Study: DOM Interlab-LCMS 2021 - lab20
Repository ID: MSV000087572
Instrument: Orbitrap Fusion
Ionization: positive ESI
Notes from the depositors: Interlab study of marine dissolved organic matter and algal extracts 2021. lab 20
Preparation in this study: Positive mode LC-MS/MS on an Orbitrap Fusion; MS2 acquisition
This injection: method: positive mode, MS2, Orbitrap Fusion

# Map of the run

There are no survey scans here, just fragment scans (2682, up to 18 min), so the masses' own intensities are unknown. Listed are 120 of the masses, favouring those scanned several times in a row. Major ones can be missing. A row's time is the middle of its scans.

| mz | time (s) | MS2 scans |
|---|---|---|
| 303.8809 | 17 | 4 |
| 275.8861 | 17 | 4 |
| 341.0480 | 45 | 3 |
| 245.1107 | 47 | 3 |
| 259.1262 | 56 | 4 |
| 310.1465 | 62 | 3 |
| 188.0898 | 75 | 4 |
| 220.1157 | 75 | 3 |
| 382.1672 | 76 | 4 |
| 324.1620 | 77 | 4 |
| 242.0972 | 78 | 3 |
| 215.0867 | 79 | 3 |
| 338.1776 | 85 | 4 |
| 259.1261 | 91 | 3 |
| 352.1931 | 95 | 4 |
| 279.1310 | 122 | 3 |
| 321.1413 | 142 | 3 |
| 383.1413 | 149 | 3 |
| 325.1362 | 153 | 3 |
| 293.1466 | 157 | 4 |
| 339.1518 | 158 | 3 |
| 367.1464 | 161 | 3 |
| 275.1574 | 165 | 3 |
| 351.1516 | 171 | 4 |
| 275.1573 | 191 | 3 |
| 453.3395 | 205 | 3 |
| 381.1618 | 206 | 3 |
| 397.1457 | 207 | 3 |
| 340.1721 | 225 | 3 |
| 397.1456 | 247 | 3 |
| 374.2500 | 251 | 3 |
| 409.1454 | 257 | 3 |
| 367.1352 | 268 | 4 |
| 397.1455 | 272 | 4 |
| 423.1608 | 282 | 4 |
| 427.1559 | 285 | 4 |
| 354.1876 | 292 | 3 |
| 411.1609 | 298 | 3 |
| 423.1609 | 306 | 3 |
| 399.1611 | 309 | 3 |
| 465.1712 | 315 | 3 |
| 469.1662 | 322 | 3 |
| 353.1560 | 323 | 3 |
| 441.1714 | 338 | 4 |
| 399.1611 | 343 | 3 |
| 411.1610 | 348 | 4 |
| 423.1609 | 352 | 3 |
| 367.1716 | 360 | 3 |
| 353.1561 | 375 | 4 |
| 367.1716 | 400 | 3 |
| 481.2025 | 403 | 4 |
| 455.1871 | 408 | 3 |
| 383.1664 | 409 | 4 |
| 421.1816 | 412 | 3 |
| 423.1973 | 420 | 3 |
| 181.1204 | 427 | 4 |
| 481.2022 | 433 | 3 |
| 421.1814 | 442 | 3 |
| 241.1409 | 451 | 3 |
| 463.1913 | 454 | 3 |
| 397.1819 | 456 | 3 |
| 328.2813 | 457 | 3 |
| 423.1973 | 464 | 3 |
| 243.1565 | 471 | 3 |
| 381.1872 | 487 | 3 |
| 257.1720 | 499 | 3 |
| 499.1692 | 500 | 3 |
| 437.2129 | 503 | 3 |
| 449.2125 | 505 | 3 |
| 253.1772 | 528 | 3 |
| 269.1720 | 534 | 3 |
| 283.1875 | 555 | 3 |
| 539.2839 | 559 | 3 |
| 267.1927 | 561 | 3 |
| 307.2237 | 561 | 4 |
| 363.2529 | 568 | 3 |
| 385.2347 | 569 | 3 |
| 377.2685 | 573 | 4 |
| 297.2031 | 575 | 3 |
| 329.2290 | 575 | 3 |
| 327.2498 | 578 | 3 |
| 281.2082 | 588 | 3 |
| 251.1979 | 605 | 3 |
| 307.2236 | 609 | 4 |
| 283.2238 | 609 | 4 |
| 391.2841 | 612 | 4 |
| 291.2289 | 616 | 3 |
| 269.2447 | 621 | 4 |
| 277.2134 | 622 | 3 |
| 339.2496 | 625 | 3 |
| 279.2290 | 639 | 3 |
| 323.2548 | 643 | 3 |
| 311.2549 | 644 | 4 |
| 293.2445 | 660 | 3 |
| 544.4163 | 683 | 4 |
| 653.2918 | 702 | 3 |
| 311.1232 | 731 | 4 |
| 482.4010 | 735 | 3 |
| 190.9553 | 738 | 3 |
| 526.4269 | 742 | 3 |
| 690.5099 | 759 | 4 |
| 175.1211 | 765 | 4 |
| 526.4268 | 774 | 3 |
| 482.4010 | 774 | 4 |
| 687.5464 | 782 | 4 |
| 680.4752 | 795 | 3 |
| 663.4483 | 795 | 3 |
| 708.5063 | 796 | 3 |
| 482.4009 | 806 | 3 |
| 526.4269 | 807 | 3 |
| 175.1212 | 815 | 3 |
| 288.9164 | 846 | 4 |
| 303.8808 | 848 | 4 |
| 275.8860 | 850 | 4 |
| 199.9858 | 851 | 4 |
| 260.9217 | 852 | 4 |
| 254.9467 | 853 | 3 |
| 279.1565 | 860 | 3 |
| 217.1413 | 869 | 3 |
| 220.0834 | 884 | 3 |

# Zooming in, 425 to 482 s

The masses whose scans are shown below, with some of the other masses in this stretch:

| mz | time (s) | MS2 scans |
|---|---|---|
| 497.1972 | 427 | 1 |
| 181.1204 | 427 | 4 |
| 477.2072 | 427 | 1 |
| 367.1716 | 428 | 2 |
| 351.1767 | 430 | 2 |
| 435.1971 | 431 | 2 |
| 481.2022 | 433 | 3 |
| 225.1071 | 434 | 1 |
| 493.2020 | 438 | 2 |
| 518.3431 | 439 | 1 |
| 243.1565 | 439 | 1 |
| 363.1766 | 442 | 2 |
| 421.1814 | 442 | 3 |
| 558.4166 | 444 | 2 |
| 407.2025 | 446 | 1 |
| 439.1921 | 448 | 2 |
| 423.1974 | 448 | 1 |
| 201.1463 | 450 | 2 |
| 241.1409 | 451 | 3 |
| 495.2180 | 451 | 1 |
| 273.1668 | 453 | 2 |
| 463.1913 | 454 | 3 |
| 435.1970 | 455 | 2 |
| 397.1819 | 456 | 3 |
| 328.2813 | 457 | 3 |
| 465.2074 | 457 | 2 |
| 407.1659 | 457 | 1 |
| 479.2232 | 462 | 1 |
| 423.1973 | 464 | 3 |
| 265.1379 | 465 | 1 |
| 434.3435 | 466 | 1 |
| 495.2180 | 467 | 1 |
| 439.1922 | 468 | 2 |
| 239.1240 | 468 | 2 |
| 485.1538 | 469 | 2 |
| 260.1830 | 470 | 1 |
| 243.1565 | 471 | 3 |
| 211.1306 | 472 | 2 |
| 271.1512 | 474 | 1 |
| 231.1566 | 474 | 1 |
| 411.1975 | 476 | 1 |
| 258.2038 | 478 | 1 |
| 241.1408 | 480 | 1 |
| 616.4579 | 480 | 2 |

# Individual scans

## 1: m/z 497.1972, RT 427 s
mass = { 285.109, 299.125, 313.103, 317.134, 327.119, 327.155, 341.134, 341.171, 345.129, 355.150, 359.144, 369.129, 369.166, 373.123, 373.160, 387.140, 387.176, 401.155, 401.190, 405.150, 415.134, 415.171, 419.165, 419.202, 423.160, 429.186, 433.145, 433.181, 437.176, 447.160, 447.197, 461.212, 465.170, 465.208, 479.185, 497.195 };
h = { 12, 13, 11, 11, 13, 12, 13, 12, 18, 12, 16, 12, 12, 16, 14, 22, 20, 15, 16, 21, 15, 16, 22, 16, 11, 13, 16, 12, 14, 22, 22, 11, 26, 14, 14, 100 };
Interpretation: Ion formula probably C24H33O11+.
Peak formulas, by exact mass:
285.109 C17H17O4+
299.125 C18H19O4+
317.134 C18H21O5+
327.155 C20H23O4+
341.171 C21H25O4+
345.129 C19H21O6+
355.150 C21H23O5+
359.144 C20H23O6+
369.129 C21H21O6+
369.166 C22H25O5+
373.160 C21H25O6+
387.140 C21H23O7+
387.176 C22H27O6+
401.155 C22H25O7+
401.190 C23H29O6+
405.150 C21H25O8+
415.134 C22H23O8+
415.171 C23H27O7+
419.165 C22H27O8+
419.202 C23H31O7+
423.160 C21H27O9+
433.145 C22H25O9+
433.181 C23H29O8+
437.176 C22H29O9+
447.160 C23H27O9+
465.170 C23H29O10+
479.185 C24H31O10+
497.195 C24H33O11+ precursor

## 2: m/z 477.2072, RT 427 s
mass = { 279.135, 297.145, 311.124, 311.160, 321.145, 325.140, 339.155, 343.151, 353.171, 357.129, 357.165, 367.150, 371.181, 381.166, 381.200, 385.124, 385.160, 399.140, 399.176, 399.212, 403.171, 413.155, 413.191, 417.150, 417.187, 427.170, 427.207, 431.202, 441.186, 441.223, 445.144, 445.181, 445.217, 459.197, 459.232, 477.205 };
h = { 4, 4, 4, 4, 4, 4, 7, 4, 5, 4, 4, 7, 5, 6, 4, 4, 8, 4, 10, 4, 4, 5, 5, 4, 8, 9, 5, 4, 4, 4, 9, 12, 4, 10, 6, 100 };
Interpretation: Ion C25H33O9+, likely [M+H]+ of C25H32O9; structure open.
Peak formulas, by exact mass:
279.135 C19H19O2+
297.145 C19H21O3+
311.124 C19H19O4+
311.160 C20H23O3+
325.140 C20H21O4+
339.155 C21H23O4+
343.151 C20H23O5+
353.171 C22H25O4+
357.129 C20H21O6+
357.165 C21H25O5+
367.150 C22H23O5+
371.181 C22H27O5+
381.166 C23H25O5+
381.200 C24H29O4+
385.160 C22H25O6+
399.140 C22H23O7+
399.176 C23H27O6+
399.212 C24H31O5+
403.171 C22H27O7+
413.155 C23H25O7+
413.191 C24H29O6+
417.150 C22H25O8+
417.187 C23H29O7+
427.170 C24H27O7+
431.202 C24H31O7+
441.186 C25H29O7+
445.181 C24H29O8+
459.197 C25H31O8+
477.205 C25H33O9+ precursor

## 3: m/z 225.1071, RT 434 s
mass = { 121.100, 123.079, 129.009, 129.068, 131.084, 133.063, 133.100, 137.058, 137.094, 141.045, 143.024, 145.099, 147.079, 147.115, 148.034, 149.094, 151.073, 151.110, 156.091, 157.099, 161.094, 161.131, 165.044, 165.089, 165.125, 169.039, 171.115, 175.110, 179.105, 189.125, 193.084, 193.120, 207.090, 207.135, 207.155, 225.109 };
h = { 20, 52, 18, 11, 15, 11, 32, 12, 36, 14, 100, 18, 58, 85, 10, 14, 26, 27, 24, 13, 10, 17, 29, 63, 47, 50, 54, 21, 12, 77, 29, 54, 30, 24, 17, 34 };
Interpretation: Ion formula C10H18NaO4+; adduct and structure open. This ion alone may not settle the call.

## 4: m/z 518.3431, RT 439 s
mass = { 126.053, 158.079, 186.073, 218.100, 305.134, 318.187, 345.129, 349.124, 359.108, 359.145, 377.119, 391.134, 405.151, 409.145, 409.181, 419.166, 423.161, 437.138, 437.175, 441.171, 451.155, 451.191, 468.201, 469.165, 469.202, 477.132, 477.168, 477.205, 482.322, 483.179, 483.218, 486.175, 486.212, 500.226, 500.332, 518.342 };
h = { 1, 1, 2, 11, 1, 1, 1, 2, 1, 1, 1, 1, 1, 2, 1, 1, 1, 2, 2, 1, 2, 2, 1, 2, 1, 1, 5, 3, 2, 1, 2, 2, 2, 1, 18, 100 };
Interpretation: Ion formula probably C30H48NO6+.
Peak formulas, by exact mass:
126.053 C6H8NO2+
158.079 C7H12NO3+
186.073 C8H12NO4+
218.100 C9H16NO5+
305.134 C17H21O5+
318.187 C15H28NO6+
482.322 C30H44NO4+
500.332 C30H46NO5+
518.342 C30H48NO6+ precursor

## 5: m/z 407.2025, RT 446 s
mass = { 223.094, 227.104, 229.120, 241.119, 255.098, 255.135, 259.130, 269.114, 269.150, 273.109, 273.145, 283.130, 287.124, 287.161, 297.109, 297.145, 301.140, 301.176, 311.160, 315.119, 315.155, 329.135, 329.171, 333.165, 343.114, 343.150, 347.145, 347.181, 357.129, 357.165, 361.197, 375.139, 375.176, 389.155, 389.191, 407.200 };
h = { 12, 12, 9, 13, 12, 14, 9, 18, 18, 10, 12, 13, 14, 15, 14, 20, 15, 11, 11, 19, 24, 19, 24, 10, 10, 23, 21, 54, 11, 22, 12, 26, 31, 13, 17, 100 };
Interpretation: Ion C22H31O7+, likely [M+H]+ of C22H30O7; structure open.
Peak formulas, by exact mass:
223.094 C12H15O4+
227.104 C15H15O2+
229.120 C15H17O2+
241.119 C16H17O2+
255.135 C17H19O2+
259.130 C16H19O3+
269.150 C18H21O2+
273.109 C16H17O4+
273.145 C17H21O3+
287.124 C17H19O4+
287.161 C18H23O3+
297.145 C19H21O3+
301.140 C18H21O4+
301.176 C19H25O3+
311.160 C20H23O3+
315.155 C19H23O4+
329.135 C19H21O5+
329.171 C20H25O4+
333.165 C19H25O5+
343.150 C20H23O5+
347.145 C19H23O6+
347.181 C20H27O5+
357.165 C21H25O5+
361.197 C21H29O5+
375.176 C21H27O6+
389.191 C22H29O6+
407.200 C22H31O7+ precursor

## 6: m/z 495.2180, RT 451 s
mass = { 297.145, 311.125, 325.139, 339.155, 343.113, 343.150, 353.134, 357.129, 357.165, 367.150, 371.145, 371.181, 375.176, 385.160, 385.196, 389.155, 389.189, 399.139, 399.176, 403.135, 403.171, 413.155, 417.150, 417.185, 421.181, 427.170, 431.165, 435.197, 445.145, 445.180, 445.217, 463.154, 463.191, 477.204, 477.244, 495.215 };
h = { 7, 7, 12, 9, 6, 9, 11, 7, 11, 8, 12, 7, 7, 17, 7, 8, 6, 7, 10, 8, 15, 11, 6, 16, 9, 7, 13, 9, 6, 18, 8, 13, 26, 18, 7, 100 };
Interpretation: Ion formula probably C25H35O10+. This ion alone may not settle the call.
Peak formulas, by exact mass:
297.145 C19H21O3+
343.150 C20H23O5+
357.165 C21H25O5+
367.150 C22H23O5+
371.181 C22H27O5+
375.176 C21H27O6+
385.160 C22H25O6+
385.196 C23H29O5+
389.155 C21H25O7+
399.139 C22H23O7+
399.176 C23H27O6+
403.171 C22H27O7+
413.155 C23H25O7+
417.150 C22H25O8+
417.185 C23H29O7+
421.181 C22H29O8+
427.170 C24H27O7+
431.165 C23H27O8+
435.197 C23H31O8+
445.180 C24H29O8+
463.191 C24H31O9+
495.215 C25H35O10+ precursor

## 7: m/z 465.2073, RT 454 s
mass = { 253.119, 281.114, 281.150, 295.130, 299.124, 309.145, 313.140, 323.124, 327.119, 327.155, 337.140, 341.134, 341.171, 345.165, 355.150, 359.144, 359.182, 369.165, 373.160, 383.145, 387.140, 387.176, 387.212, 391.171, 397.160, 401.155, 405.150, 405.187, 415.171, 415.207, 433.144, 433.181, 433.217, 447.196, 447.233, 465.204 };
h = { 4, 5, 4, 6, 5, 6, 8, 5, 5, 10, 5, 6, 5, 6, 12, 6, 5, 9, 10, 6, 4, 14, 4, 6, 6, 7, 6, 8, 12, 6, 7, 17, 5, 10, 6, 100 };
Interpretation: Ion C24H33O9+, likely [M+H]+ of C24H32O9; structure open.
Peak formulas, by exact mass:
253.119 C17H17O2+
281.150 C19H21O2+
299.124 C18H19O4+
313.140 C19H21O4+
327.155 C20H23O4+
337.140 C21H21O4+
341.171 C21H25O4+
345.165 C20H25O5+
355.150 C21H23O5+
359.144 C20H23O6+
359.182 C21H27O5+
369.165 C22H25O5+
373.160 C21H25O6+
383.145 C22H23O6+
387.140 C21H23O7+
387.176 C22H27O6+
387.212 C23H31O5+
391.171 C21H27O7+
397.160 C23H25O6+
401.155 C22H25O7+
405.150 C21H25O8+
405.187 C22H29O7+
415.171 C23H27O7+
433.181 C23H29O8+
447.196 C24H31O8+
465.204 C24H33O9+ precursor

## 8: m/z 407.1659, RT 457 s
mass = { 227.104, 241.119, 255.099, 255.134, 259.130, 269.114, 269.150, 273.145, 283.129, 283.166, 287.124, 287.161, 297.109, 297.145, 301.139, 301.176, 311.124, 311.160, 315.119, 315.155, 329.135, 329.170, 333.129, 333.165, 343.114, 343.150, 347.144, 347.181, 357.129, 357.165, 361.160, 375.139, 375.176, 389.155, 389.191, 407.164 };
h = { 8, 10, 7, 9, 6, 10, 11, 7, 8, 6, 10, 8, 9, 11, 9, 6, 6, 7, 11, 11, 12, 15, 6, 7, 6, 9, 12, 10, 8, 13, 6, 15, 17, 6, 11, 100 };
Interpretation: Ion formula C21H27O8+; adduct and structure open.
Peak formulas, by exact mass:
227.104 C15H15O2+
241.119 C16H17O2+
255.099 C16H15O3+
255.134 C17H19O2+
259.130 C16H19O3+
269.114 C17H17O3+
269.150 C18H21O2+
273.145 C17H21O3+
283.129 C18H19O3+
283.166 C19H23O2+
287.124 C17H19O4+
287.161 C18H23O3+
297.109 C18H17O4+
297.145 C19H21O3+
301.139 C18H21O4+
301.176 C19H25O3+
311.124 C19H19O4+
311.160 C20H23O3+
315.119 C18H19O5+
315.155 C19H23O4+
329.135 C19H21O5+
329.170 C20H25O4+
333.129 C18H21O6+
333.165 C19H25O5+
343.114 C19H19O6+
343.150 C20H23O5+
347.144 C19H23O6+
357.129 C20H21O6+
361.160 C20H25O6+
375.139 C20H23O7+
389.155 C21H25O7+
407.164 C21H27O8+ precursor

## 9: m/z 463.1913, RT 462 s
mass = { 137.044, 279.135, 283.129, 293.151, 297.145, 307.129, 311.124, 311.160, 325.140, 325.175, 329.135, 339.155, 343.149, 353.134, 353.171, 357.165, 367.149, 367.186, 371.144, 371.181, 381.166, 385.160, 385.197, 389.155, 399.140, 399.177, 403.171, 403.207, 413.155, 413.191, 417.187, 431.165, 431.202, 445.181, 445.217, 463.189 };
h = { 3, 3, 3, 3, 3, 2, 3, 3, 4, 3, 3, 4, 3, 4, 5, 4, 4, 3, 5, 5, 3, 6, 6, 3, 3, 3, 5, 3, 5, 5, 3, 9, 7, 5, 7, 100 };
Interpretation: Ion C24H31O9+, likely [M+H]+ of C24H30O9; structure open.
Peak formulas, by exact mass:
279.135 C19H19O2+
283.129 C18H19O3+
293.151 C20H21O2+
297.145 C19H21O3+
311.124 C19H19O4+
311.160 C20H23O3+
325.140 C20H21O4+
325.175 C21H25O3+
329.135 C19H21O5+
339.155 C21H23O4+
343.149 C20H23O5+
353.134 C21H21O5+
353.171 C22H25O4+
357.165 C21H25O5+
367.149 C22H23O5+
367.186 C23H27O4+
371.144 C21H23O6+
371.181 C22H27O5+
381.166 C23H25O5+
385.160 C22H25O6+
385.197 C23H29O5+
389.155 C21H25O7+
399.140 C22H23O7+
399.177 C23H27O6+
403.171 C22H27O7+
413.155 C23H25O7+
417.187 C23H29O7+
431.165 C23H27O8+
445.181 C24H29O8+
463.189 C24H31O9+ precursor

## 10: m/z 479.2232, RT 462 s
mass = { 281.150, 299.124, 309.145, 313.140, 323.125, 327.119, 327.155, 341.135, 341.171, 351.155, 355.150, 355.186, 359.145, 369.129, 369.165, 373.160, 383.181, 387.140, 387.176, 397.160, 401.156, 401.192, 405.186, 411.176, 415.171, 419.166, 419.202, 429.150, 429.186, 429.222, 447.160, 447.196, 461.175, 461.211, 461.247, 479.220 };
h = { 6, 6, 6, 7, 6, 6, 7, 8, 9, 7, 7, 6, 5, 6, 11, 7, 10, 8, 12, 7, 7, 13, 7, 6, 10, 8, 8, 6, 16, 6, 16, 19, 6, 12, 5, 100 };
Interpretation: Ion C25H35O9+, likely [M+H]+ of C25H34O9; structure open.
Peak formulas, by exact mass:
281.150 C19H21O2+
299.124 C18H19O4+
313.140 C19H21O4+
327.155 C20H23O4+
341.171 C21H25O4+
351.155 C22H23O4+
355.186 C22H27O4+
359.145 C20H23O6+
369.165 C22H25O5+
373.160 C21H25O6+
383.181 C23H27O5+
387.176 C22H27O6+
397.160 C23H25O6+
401.156 C22H25O7+
401.192 C23H29O6+
405.186 C22H29O7+
411.176 C24H27O6+
415.171 C23H27O7+
419.166 C22H27O8+
419.202 C23H31O7+
429.186 C24H29O7+
447.196 C24H31O8+
461.211 C25H33O8+
479.220 C25H35O9+ precursor

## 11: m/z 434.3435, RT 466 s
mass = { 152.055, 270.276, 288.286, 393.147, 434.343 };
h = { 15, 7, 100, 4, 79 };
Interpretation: Losses from the precursor: C6H10O4 to 288.286. Ranked ion formulas (unconfirmed): C23H48NO6+ 0.25. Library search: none.

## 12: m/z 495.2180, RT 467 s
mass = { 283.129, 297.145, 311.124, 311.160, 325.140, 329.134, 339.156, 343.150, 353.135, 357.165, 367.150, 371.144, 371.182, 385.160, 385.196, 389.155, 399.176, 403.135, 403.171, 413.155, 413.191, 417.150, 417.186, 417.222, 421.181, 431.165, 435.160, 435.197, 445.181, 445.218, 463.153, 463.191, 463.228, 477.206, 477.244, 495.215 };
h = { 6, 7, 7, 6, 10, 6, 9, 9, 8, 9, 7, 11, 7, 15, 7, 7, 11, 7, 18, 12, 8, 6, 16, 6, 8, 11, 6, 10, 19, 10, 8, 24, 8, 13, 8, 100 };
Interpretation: Ion formula probably C25H35O10+. This ion alone may not settle the call.
Peak formulas, by exact mass:
283.129 C18H19O3+
297.145 C19H21O3+
311.160 C20H23O3+
329.134 C19H21O5+
343.150 C20H23O5+
357.165 C21H25O5+
367.150 C22H23O5+
371.182 C22H27O5+
385.160 C22H25O6+
385.196 C23H29O5+
389.155 C21H25O7+
399.176 C23H27O6+
403.171 C22H27O7+
413.155 C23H25O7+
413.191 C24H29O6+
417.150 C22H25O8+
417.186 C23H29O7+
417.222 C24H33O6+
421.181 C22H29O8+
431.165 C23H27O8+
435.160 C22H27O9+
435.197 C23H31O8+
445.181 C24H29O8+
463.191 C24H31O9+
477.206 C25H33O9+
495.215 C25H35O10+ precursor

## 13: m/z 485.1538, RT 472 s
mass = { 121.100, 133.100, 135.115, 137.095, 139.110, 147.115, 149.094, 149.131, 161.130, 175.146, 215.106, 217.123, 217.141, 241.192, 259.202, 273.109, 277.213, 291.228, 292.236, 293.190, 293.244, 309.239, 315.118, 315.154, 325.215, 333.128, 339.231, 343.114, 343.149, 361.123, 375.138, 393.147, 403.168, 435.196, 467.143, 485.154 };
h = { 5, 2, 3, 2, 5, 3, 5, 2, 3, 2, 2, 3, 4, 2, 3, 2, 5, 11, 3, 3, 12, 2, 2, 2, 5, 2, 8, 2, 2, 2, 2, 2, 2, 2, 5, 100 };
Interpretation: Losses from the precursor: H2O to 467.143. Fragments with one fitting formula: 161.130 C12H17+, 149.131 C11H17+, 149.094 C10H13O+, 147.115 C11H15+, 139.110 C9H15O+, 137.095 C9H13O+, 135.115 C10H15+, 133.100 C10H13+, 121.100 C9H13+. No confident formula. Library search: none.

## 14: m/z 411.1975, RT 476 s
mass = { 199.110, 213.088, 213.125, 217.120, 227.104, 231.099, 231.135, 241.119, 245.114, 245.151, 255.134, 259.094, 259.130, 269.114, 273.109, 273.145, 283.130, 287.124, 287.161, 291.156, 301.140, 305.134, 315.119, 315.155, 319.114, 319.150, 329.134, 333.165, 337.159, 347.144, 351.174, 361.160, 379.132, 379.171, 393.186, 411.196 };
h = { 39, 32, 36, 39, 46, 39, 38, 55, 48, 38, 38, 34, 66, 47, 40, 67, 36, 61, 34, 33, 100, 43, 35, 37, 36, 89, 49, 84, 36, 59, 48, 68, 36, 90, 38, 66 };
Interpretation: Ion C21H31O8+, likely [M+H]+ of C21H30O8; structure open.
Peak formulas, by exact mass:
199.110 C14H15O+
213.088 C14H13O2+
213.125 C15H17O+
217.120 C14H17O2+
231.099 C14H15O3+
231.135 C15H19O2+
245.114 C15H17O3+
245.151 C16H21O2+
259.130 C16H19O3+
273.145 C17H21O3+
283.130 C18H19O3+
287.161 C18H23O3+
291.156 C17H23O4+
301.140 C18H21O4+
305.134 C17H21O5+
315.119 C18H19O5+
315.155 C19H23O4+
319.150 C18H23O5+
329.134 C19H21O5+
333.165 C19H25O5+
347.144 C19H23O6+
361.160 C20H25O6+
379.171 C20H27O7+
393.186 C21H29O7+
411.196 C21H31O8+ precursor

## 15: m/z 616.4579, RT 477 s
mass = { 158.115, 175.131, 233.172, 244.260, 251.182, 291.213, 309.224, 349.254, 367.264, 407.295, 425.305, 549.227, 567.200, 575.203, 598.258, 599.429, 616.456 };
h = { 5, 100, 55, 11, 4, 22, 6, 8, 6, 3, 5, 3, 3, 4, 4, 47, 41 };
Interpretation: [M+NH4]+ of C30H62O11; probably PPG (10), CC(O)COC(C)COC(C)COC(C)COC(C)COC(C)COC(C)COC(C)COC(C)COC(C)CO or a near isomer.
Candidates for C30H62O11 [M+NH4]+, with the chance of each:
PPG (10), CC(O)COC(C)COC(C)COC(C)COC(C)COC(C)COC(C)COC(C)COC(C)COC(C)CO (0.27)
not listed (0.73)
Peak formulas, by exact mass:
158.115 C8H16NO2+
175.131 C9H19O3+
233.172 C12H25O4+
244.260 C15H34NO+
251.182 C12H27O5+
291.213 C15H31O5+
309.224 C15H33O6+
367.264 C18H39O7+
425.305 C21H45O8+
599.429 C30H63O11+
616.456 C30H66NO11+ precursor

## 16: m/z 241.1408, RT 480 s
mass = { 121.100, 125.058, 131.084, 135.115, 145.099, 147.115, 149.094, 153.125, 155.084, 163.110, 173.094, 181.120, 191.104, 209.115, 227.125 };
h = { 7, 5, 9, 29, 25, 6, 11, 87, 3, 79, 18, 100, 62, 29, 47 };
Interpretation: Ion C13H21O4+, likely [M+H]+ of C13H20O4; structure open.
Peak formulas, by exact mass:
121.100 C9H13+
125.058 C7H9O2+
131.084 C10H11+
135.115 C10H15+
145.099 C11H13+
147.115 C11H15+
149.094 C10H13O+
153.125 C10H17O+
163.110 C11H15O+
173.094 C12H13O+
181.120 C11H17O2+
191.104 C12H15O2+
209.115 C12H17O3+
227.125 C12H19O4+

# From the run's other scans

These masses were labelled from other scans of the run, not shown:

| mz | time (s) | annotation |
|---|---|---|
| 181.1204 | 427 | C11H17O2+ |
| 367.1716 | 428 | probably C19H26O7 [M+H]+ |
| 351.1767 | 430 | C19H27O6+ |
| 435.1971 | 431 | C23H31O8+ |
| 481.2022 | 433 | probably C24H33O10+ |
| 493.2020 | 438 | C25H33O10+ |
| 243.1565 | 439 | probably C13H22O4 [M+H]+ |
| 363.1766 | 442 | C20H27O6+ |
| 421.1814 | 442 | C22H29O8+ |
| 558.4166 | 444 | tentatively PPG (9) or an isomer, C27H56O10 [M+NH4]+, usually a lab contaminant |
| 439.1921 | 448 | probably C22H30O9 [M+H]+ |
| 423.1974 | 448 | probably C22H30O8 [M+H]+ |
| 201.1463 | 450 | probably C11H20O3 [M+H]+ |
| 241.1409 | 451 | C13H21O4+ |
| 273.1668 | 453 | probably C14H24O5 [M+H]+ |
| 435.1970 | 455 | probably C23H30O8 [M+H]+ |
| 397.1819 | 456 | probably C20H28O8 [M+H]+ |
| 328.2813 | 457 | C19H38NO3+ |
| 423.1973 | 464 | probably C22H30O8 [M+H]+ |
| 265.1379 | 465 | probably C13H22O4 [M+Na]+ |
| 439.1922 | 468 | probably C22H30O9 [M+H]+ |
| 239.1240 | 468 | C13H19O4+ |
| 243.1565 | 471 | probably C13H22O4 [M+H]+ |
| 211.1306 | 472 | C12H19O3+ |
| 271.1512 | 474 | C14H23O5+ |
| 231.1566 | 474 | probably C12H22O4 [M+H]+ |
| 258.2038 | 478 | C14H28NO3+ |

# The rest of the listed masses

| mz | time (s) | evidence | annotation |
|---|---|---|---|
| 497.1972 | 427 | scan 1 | tentatively C24H33O11+ |
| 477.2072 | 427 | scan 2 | probably C25H32O9 [M+H]+ |
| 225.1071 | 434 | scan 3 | probably C10H18NaO4+ |
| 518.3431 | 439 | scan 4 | tentatively C30H48NO6+ |
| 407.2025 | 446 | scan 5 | probably C22H30O7 [M+H]+ |
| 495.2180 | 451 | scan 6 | tentatively C25H35O10+ |
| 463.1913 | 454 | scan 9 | probably C24H30O9 [M+H]+ |
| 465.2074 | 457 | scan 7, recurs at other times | probably C24H32O9 [M+H]+ (perhaps background, or a peak's tail) |
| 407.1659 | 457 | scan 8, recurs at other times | C21H27O8+ (perhaps background, or a peak's tail) |
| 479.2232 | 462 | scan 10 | probably C25H34O9 [M+H]+ |
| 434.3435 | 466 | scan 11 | unlabelled |
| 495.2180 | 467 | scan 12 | tentatively C25H35O10+ |
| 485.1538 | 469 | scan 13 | unlabelled |
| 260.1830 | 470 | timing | probably [M+NH4]+ of the molecule that gives 243.1565 (C13H22O4) |
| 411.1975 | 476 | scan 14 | probably C21H30O8 [M+H]+ |
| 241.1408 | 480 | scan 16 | probably C13H20O4 [M+H]+ |
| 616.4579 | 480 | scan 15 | likely PPG (10) or an isomer, C30H62O11 [M+NH4]+, usually a lab contaminant |

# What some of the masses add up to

- At 471 s, 2 masses probably come from one molecule, C13H22O4: 243.1565 [M+H]+ and 260.1830 [M+NH4]+.